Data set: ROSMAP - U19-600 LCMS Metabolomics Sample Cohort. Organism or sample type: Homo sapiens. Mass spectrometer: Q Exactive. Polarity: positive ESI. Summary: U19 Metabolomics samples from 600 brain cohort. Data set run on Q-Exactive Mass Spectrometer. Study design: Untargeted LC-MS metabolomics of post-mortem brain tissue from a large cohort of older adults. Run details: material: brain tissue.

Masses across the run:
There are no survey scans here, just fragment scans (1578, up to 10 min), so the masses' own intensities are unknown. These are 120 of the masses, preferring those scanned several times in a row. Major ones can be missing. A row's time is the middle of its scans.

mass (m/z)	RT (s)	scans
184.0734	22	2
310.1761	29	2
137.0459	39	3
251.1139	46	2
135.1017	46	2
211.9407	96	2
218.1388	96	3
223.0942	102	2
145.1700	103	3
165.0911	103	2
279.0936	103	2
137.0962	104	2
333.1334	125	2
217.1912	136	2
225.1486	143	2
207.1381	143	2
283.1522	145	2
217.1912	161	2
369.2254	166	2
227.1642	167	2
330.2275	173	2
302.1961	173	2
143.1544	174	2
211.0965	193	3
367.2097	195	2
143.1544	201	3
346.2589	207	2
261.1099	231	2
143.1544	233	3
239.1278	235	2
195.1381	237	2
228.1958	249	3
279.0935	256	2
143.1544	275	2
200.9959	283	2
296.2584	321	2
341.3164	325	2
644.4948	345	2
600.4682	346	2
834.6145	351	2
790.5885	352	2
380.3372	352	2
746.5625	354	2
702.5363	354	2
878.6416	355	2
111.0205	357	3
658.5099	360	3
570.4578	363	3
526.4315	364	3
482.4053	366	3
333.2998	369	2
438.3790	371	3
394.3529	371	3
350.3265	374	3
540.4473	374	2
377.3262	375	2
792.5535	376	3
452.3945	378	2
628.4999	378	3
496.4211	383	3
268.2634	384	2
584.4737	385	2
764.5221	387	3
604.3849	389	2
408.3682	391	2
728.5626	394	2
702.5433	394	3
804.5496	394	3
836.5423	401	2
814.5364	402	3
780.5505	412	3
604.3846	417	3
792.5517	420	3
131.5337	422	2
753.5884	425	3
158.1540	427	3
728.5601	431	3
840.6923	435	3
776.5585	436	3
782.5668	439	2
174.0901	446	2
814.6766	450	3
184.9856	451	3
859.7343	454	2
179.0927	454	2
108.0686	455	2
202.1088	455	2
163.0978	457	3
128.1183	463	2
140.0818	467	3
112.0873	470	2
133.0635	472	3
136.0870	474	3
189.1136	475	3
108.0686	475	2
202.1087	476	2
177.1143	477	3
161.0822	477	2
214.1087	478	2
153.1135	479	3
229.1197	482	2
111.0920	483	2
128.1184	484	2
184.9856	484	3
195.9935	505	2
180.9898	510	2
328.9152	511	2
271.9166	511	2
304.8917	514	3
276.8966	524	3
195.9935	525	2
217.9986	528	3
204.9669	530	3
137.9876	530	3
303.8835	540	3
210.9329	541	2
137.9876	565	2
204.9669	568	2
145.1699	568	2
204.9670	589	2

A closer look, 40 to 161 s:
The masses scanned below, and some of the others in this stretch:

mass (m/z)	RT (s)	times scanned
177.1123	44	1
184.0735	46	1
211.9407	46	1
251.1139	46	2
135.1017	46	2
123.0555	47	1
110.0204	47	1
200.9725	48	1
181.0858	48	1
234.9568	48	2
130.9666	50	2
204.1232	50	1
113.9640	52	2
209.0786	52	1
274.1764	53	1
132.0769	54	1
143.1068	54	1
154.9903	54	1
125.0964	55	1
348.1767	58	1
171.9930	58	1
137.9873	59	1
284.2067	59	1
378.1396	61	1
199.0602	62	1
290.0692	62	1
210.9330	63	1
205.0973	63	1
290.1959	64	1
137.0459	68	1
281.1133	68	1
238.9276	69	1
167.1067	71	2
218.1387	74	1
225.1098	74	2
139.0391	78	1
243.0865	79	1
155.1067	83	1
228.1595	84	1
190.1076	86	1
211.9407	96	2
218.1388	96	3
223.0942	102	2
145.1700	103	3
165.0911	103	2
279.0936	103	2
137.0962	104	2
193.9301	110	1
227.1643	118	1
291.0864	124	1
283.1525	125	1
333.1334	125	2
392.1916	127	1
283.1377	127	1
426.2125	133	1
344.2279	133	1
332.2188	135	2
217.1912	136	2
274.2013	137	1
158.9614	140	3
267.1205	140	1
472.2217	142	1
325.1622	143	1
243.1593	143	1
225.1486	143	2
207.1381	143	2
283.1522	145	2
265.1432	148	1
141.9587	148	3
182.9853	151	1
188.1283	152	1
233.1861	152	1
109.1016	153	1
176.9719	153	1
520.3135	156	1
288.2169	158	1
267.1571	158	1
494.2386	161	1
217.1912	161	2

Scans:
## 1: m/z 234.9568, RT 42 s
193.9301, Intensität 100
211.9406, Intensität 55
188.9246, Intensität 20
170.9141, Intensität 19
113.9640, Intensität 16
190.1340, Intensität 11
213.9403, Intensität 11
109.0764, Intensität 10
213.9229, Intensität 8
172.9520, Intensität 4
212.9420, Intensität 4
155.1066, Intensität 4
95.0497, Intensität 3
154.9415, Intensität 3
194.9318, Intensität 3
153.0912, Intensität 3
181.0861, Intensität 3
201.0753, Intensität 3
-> Likely inorganic or metal-containing ion.

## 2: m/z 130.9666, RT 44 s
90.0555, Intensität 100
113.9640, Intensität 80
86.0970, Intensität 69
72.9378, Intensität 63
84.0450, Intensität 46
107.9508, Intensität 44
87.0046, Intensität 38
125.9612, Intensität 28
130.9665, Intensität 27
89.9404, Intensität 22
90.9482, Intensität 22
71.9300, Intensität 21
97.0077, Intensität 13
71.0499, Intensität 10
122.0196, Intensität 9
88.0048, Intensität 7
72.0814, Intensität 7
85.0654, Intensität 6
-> Probably not a sample metabolite as such: iron adduct ion, FeC2H5NO2+.

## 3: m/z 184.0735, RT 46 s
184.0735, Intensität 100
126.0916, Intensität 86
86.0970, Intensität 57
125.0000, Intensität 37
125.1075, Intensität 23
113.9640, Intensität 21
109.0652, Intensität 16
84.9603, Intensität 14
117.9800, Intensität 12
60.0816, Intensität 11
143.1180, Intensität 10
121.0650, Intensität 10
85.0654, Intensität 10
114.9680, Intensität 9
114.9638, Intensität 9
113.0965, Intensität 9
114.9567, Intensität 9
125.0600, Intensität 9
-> The ion is C5H15NO4P+.

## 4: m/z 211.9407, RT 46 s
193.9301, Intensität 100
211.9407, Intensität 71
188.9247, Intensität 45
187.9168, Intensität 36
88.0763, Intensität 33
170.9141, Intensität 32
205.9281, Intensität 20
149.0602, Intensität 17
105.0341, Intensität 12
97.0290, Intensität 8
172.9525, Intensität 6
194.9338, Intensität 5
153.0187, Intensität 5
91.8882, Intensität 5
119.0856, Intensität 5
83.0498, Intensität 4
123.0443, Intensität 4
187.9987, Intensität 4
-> Likely inorganic or metal-containing ion.

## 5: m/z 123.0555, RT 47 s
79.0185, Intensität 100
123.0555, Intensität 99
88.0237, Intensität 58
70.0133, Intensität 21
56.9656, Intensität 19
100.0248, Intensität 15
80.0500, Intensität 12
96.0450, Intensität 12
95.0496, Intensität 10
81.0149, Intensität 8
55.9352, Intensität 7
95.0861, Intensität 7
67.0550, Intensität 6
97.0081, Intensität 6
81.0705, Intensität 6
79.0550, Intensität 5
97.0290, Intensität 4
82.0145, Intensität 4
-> Likely Nicotinamide, NC(=O)c1cccnc1 (C6H6N2O, [M+H]+).
Peak formulas, by exact mass:
67.0550 C5H7+ loss of CN2O
79.0185 C5H3O+ loss of CH4N2
80.0500 C5H6N+ loss of HNCO
96.0450 C5H6NO+ loss of HCN
123.0555 precursor
Chance of each structure for C6H6N2O [M+H]+:
0.86 Nicotinamide, NC(=O)c1cccnc1
0.14 not listed

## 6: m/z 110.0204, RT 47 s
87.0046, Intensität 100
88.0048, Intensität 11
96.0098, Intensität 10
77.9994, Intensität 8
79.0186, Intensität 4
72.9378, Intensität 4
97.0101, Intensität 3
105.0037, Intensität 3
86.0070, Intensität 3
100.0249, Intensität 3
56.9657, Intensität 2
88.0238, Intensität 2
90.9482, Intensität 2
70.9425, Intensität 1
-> Likely inorganic or metal-containing ion. This scan alone may not settle the call.

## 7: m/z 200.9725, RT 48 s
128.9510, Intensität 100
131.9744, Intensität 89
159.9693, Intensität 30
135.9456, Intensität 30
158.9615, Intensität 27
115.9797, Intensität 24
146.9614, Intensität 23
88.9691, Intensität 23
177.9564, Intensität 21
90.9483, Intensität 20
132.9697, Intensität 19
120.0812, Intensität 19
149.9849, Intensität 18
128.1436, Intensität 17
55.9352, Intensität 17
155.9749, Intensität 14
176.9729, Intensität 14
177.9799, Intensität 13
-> Probably not a sample metabolite as such: iron adduct ion, FeC5H7NO4+.

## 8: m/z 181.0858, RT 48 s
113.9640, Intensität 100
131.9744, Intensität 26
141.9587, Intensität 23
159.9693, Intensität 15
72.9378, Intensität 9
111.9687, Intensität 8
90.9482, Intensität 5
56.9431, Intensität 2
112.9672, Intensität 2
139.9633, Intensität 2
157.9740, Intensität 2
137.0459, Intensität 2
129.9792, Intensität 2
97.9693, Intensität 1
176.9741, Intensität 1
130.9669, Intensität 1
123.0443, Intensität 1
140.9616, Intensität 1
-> Tentative composition C10H13O3+. Some main peaks are unassigned, so the spectrum may be mixed.

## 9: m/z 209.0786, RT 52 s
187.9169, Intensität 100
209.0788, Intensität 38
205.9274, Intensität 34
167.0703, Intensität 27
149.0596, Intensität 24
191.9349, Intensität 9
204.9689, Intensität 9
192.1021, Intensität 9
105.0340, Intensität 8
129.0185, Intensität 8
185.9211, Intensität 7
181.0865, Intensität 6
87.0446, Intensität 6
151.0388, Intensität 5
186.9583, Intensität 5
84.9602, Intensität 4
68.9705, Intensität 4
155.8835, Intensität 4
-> The ion is C9H14NaO4+. This ion alone may not settle the call. Some main peaks are unassigned, so the spectrum may be mixed.

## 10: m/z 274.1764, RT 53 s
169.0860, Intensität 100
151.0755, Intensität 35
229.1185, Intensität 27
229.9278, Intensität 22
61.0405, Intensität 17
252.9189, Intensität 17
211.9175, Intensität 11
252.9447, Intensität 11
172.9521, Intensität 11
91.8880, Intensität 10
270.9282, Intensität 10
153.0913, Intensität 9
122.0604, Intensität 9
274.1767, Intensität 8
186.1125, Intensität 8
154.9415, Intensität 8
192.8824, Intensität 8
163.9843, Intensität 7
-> Ion C12H24N3O4+, likely [M+H]+ of C12H23N3O4; structure open. This scan alone may not settle the call.
Peak formulas, by exact mass:
122.0604 C7H8NO+
151.0755 C9H11O2+
153.0913 C9H13O2+
169.0860 C9H13O3+
186.1125 C9H16NO3+ loss of C3H8N2O
229.1185 C10H17N2O4+ loss of C2H7N
274.1767 precursor
Chance of each structure for C12H23N3O4 [M+H]+:
0.41 Gly-Val-Val, CC(C)C(NC(=O)C(NC(=O)CN)C(C)C)C(=O)O
0.04 Val-Gly-Val, CC(C)C(N)C(=O)NCC(=O)NC(C(=O)O)C(C)C
0.55 not listed

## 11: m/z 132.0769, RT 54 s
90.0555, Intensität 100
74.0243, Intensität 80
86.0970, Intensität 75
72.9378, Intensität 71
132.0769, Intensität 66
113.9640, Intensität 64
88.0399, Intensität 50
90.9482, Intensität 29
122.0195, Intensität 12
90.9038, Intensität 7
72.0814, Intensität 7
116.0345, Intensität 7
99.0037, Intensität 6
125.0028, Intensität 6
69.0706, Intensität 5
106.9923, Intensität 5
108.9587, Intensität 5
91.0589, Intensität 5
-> Likely Creatine, CN(CC(=O)O)C(=N)N (C4H9N3O2, [M+H]+).

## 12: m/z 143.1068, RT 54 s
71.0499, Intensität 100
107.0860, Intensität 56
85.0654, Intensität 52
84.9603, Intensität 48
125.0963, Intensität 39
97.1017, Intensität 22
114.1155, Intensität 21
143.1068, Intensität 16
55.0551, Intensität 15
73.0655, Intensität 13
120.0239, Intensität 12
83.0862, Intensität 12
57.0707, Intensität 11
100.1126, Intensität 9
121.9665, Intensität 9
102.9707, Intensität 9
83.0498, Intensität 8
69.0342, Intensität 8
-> Ion C8H15O2+, likely [M+H]+ of C8H14O2; structure open.
Peak formulas, by exact mass:
55.0551 C4H7+ loss of C4H8O2
57.0707 C4H9+ loss of C4H6O2
69.0342 C4H5O+ loss of C4H10O
71.0499 C4H7O+ loss of C4H8O
73.0655 C4H9O+ loss of C4H6O
83.0498 C5H7O+ loss of C3H8O
83.0862 C6H11+ loss of C2H4O2
85.0654 C5H9O+ loss of C3H6O
97.1017 C7H13+ loss of CH2O2
107.0860 C8H11+ loss of 2 H2O
125.0963 C8H13O+ loss of H2O
143.1068 precursor

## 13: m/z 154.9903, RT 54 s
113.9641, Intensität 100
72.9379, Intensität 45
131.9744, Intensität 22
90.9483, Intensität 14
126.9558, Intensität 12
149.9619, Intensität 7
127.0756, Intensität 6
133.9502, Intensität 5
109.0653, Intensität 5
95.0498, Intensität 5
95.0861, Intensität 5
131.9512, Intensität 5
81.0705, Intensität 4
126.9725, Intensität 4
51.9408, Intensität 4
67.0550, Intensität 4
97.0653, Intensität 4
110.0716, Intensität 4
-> Likely inorganic or metal-containing ion.

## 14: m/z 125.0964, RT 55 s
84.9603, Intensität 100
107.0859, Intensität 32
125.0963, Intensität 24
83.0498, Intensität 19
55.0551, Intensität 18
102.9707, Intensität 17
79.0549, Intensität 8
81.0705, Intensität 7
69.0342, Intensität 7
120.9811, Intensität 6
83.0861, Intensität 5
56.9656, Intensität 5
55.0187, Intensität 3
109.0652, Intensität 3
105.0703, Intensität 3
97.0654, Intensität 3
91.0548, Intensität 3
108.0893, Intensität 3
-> Appears at about the same time as scan 12, and together they fit one molecule, C8H14O2, as [M+H]+ there and [M+H-H2O]+ here. The ion is then C8H13O+.

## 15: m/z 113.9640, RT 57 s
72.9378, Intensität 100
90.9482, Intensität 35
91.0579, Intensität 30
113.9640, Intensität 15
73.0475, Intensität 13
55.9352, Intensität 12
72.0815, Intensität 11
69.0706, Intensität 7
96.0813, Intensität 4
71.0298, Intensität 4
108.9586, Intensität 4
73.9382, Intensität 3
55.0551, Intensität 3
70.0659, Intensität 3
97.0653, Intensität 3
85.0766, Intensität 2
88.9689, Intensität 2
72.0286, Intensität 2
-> Probably not a sample metabolite as such: iron adduct ion, FeC2H4NO+.

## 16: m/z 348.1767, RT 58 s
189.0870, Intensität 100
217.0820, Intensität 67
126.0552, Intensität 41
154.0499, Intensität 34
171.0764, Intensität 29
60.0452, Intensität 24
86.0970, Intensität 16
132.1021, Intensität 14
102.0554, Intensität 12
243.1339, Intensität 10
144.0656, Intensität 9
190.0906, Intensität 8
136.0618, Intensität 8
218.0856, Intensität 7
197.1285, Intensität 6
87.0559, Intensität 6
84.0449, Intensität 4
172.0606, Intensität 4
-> Ion C14H26N3O7+, likely [M+H]+ of C14H25N3O7; structure open. Likely class: Carboxylic acids and derivatives.
Peak formulas, by exact mass:
60.0452 C2H6NO+
84.0449 C4H6NO+
86.0970 C5H12N+
87.0559 C3H7N2O+
102.0554 C4H8NO2+
126.0552 C6H8NO2+
132.1021 C6H14NO2+
136.0618 C4H10NO4+
144.0656 C6H10NO3+
154.0499 C7H8NO3+
171.0764 C7H11N2O3+
172.0606 C7H10NO4+
189.0870 C7H13N2O4+
197.1285 C10H17N2O2+
217.0820 C8H13N2O5+
243.1339 C11H19N2O4+
Chance of each structure for C14H25N3O7 [M+H]+:
0.24 Ser-Glu-Leu, CC(C)CC(NC(=O)C(CCC(=O)O)NC(=O)C(N)CO)C(=O)O
0.07 Ser-Glu-Ile, CCC(C)C(NC(=O)C(CCC(=O)O)NC(=O)C(N)CO)C(=O)O
0.69 not listed

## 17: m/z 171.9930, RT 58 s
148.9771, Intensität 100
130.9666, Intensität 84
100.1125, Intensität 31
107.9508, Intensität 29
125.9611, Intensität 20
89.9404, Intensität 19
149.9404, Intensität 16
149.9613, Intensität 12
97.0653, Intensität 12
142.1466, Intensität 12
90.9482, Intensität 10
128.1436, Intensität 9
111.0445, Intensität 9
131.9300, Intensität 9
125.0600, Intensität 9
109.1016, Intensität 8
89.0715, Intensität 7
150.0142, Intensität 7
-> Likely inorganic or metal-containing ion.

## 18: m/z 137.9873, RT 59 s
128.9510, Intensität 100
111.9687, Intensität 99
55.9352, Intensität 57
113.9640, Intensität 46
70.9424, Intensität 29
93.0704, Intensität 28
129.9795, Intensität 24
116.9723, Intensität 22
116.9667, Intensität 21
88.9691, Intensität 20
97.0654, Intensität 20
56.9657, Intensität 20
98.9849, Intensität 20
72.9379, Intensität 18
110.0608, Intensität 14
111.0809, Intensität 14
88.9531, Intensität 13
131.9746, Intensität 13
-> Likely inorganic or metal-containing ion.

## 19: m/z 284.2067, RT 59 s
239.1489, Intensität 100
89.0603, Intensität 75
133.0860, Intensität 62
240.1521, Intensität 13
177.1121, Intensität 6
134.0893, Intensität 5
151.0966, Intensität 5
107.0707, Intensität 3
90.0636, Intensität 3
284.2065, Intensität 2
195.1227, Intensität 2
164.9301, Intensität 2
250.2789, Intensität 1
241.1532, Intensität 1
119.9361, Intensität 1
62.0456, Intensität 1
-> [M+NH4]+ of C12H26O6; best candidate, uncertain: 3,6,9,12,15-Pentaoxaheptadecan-1-ol, CCOCCOCCOCCOCCOCCO. Likely class: Organooxygen compounds.
Peak formulas, by exact mass:
89.0603 C4H9O2+
133.0860 C6H13O3+
151.0966 C6H15O4+
239.1489 C10H23O6+ loss of C2H7N
284.2065 precursor
Chance of each structure for C12H26O6 [M+NH4]+:
0.55 3,6,9,12,15-Pentaoxaheptadecan-1-ol, CCOCCOCCOCCOCCOCCO
0.45 not listed

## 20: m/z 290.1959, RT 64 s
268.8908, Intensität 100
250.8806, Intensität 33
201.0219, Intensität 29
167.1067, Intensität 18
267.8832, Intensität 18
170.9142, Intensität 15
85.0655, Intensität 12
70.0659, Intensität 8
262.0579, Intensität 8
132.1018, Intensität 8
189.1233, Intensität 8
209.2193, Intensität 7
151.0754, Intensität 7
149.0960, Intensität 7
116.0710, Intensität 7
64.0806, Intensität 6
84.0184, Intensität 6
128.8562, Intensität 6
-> By mass alone: 116.0710 C5H10NO2+, 85.0655 C5H9O+.

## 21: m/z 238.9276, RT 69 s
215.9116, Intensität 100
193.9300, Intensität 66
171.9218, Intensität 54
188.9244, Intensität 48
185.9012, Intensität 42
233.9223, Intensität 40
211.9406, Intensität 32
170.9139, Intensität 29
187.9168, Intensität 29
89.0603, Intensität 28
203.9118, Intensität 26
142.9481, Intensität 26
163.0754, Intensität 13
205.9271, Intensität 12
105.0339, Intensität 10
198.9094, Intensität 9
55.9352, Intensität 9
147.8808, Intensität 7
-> Likely inorganic or metal-containing ion.

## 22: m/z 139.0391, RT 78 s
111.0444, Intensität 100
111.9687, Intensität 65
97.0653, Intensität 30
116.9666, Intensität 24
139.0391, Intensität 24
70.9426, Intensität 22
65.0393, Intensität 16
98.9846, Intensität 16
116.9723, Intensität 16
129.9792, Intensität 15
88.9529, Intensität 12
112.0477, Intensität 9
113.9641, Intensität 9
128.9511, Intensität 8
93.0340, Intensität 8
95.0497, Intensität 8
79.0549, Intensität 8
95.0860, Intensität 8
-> Ion C7H7O3+, likely [M+H]+ of C7H6O3; structure open.

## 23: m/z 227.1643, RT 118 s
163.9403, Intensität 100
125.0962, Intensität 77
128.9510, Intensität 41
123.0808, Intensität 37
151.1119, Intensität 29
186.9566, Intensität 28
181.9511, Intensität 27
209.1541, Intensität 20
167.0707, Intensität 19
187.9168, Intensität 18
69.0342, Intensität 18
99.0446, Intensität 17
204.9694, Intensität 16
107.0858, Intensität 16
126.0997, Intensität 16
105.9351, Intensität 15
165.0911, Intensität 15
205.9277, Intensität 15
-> Ion C13H23O3+, likely [M+H]+ of C13H22O3; structure open.

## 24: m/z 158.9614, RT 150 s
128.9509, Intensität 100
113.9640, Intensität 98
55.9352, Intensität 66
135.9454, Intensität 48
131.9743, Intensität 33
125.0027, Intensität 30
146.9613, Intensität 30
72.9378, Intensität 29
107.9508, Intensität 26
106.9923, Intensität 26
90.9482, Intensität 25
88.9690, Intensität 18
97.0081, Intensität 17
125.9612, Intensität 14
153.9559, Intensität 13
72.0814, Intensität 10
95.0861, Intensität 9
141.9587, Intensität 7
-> Likely salt cluster ion.

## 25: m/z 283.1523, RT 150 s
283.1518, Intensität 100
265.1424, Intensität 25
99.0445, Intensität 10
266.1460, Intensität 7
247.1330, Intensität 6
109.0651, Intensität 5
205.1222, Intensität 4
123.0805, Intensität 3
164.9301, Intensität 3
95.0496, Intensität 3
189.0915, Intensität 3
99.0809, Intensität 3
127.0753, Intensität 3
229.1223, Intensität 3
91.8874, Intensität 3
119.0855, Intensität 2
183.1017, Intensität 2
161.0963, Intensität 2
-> Ion C13H24NaO5+, likely [M+Na]+ of C13H24O5; structure open. This scan alone may not settle the call.
Peak formulas, by exact mass:
95.0496 C6H7O+
99.0445 C5H7O2+
99.0809 C6H11O+
109.0651 C7H9O+
119.0855 C9H11+
123.0805 C8H11O+
127.0753 C7H11O2+
161.0963 C11H13O+
183.1017 C10H15O3+
205.1222 C13H17O2+
265.1424 C13H22NaO4+ loss of H2O
283.1518 precursor

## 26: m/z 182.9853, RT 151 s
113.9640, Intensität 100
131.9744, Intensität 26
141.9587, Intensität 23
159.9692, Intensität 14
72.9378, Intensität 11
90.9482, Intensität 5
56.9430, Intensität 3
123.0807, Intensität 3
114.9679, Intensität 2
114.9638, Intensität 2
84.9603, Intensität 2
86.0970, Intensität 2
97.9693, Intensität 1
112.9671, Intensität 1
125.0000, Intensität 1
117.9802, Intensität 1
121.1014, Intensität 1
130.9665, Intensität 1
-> Likely inorganic or metal-containing ion.

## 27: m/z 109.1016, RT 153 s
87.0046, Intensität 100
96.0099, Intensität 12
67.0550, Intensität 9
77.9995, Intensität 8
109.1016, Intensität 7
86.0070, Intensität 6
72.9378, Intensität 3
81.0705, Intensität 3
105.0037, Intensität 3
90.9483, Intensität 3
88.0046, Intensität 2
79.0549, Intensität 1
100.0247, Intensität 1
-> The ion is C8H13+. This scan alone may not settle the call. Some main peaks are unassigned, so the spectrum may be mixed.

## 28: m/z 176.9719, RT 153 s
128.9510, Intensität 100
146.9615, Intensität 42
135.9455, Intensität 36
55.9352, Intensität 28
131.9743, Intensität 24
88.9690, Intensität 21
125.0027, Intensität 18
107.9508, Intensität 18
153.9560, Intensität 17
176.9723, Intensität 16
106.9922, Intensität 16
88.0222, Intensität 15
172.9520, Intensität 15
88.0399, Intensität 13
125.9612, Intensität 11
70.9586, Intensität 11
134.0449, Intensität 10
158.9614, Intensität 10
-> Likely inorganic or metal-containing ion.

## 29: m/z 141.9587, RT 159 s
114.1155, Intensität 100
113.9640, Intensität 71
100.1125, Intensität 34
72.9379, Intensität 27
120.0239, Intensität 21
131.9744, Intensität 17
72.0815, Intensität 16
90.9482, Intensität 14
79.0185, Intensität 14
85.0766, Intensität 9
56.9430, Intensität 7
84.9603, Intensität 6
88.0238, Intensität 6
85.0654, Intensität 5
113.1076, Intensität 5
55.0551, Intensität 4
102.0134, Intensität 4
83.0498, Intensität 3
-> Likely inorganic or metal-containing ion.

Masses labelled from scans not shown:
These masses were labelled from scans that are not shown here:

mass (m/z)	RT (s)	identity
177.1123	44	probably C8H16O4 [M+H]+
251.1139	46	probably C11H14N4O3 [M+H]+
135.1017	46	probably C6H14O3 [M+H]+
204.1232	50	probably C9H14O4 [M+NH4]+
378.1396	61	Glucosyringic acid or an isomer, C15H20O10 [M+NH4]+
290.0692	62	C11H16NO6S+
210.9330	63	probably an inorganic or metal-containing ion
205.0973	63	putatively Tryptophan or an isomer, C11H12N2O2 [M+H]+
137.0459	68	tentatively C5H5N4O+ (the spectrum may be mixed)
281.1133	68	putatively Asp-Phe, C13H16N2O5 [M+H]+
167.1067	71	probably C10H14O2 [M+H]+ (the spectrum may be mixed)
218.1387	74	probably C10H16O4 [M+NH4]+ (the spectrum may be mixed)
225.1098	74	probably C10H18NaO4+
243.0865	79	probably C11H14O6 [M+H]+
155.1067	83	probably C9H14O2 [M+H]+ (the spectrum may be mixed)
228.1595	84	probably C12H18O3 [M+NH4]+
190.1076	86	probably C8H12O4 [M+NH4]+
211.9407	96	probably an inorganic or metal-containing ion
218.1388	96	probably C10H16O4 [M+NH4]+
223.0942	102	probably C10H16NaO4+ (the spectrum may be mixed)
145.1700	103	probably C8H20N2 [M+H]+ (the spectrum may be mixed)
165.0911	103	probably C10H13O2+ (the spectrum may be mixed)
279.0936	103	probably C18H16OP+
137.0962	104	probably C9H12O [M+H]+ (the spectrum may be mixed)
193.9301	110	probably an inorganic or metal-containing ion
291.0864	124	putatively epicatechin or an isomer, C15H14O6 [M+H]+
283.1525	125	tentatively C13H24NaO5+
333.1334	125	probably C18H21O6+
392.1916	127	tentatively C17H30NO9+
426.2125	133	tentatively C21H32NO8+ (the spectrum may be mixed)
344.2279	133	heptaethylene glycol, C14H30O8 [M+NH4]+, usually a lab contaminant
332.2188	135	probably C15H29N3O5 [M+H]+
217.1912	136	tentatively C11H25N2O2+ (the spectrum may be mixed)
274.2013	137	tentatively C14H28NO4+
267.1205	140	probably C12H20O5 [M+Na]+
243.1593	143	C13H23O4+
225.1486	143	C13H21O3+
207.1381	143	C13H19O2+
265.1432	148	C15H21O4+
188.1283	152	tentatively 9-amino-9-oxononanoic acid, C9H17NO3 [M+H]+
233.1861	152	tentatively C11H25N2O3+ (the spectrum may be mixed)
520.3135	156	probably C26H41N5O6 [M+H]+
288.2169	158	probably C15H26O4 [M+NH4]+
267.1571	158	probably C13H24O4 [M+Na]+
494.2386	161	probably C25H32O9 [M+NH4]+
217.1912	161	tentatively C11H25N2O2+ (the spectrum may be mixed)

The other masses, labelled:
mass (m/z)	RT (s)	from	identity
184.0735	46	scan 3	probably C5H15NO4P+
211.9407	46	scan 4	probably an inorganic or metal-containing ion
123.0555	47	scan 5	likely Nicotinamide, C6H6N2O [M+H]+
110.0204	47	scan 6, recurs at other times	probably an inorganic or metal-containing ion (perhaps background, or a peak's tail)
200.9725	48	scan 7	probably an iron adduct ion
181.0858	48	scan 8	tentatively C10H13O3+ (the spectrum may be mixed)
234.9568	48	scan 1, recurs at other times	probably an inorganic or metal-containing ion (perhaps background, or a peak's tail)
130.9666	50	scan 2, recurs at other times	probably an iron adduct ion (perhaps background, or a peak's tail)
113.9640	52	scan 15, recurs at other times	probably an iron adduct ion (perhaps background, or a peak's tail)
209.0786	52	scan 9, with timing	probably [M+Na]+ of the molecule that gives 204.1232 (C9H14O4)
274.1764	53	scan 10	probably C12H23N3O4 [M+H]+
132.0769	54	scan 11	likely Creatine, C4H9N3O2 [M+H]+
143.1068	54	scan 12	probably C8H14O2 [M+H]+
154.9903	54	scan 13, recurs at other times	probably an inorganic or metal-containing ion (perhaps background, or a peak's tail)
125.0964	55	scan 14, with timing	probably [M+H-H2O]+ of the molecule that gives 143.1068 (C8H14O2)
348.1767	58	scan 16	probably C14H25N3O7 [M+H]+
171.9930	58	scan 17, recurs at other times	probably an inorganic or metal-containing ion (perhaps background, or a peak's tail)
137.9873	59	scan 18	probably an inorganic or metal-containing ion
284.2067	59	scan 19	tentatively 3,6,9,12,15-Pentaoxaheptadecan-1-ol, C12H26O6 [M+NH4]+, usually a lab contaminant
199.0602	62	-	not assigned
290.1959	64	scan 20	not assigned
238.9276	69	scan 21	probably an inorganic or metal-containing ion
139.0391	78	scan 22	probably C7H6O3 [M+H]+
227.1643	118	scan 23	probably C13H22O3 [M+H]+
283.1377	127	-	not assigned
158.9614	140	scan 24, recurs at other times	probably a salt cluster ion (perhaps background, or a peak's tail)
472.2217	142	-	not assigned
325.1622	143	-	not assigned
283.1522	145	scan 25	probably C13H24O5 [M+Na]+
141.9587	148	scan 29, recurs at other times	probably an inorganic or metal-containing ion (perhaps background, or a peak's tail)
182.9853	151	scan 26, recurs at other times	probably an inorganic or metal-containing ion (perhaps background, or a peak's tail)
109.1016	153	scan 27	probably C8H13+ (the spectrum may be mixed)
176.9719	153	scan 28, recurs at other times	probably an inorganic or metal-containing ion (perhaps background, or a peak's tail)

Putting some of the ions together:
- At 50 s, 2 masses probably come from one molecule, C9H14O4: 204.1232 [M+NH4]+ and 209.0786 [M+Na]+.
- At 54 s, 2 masses probably come from one molecule, C8H14O2: 143.1068 [M+H]+ and 125.0964 [M+H-H2O]+.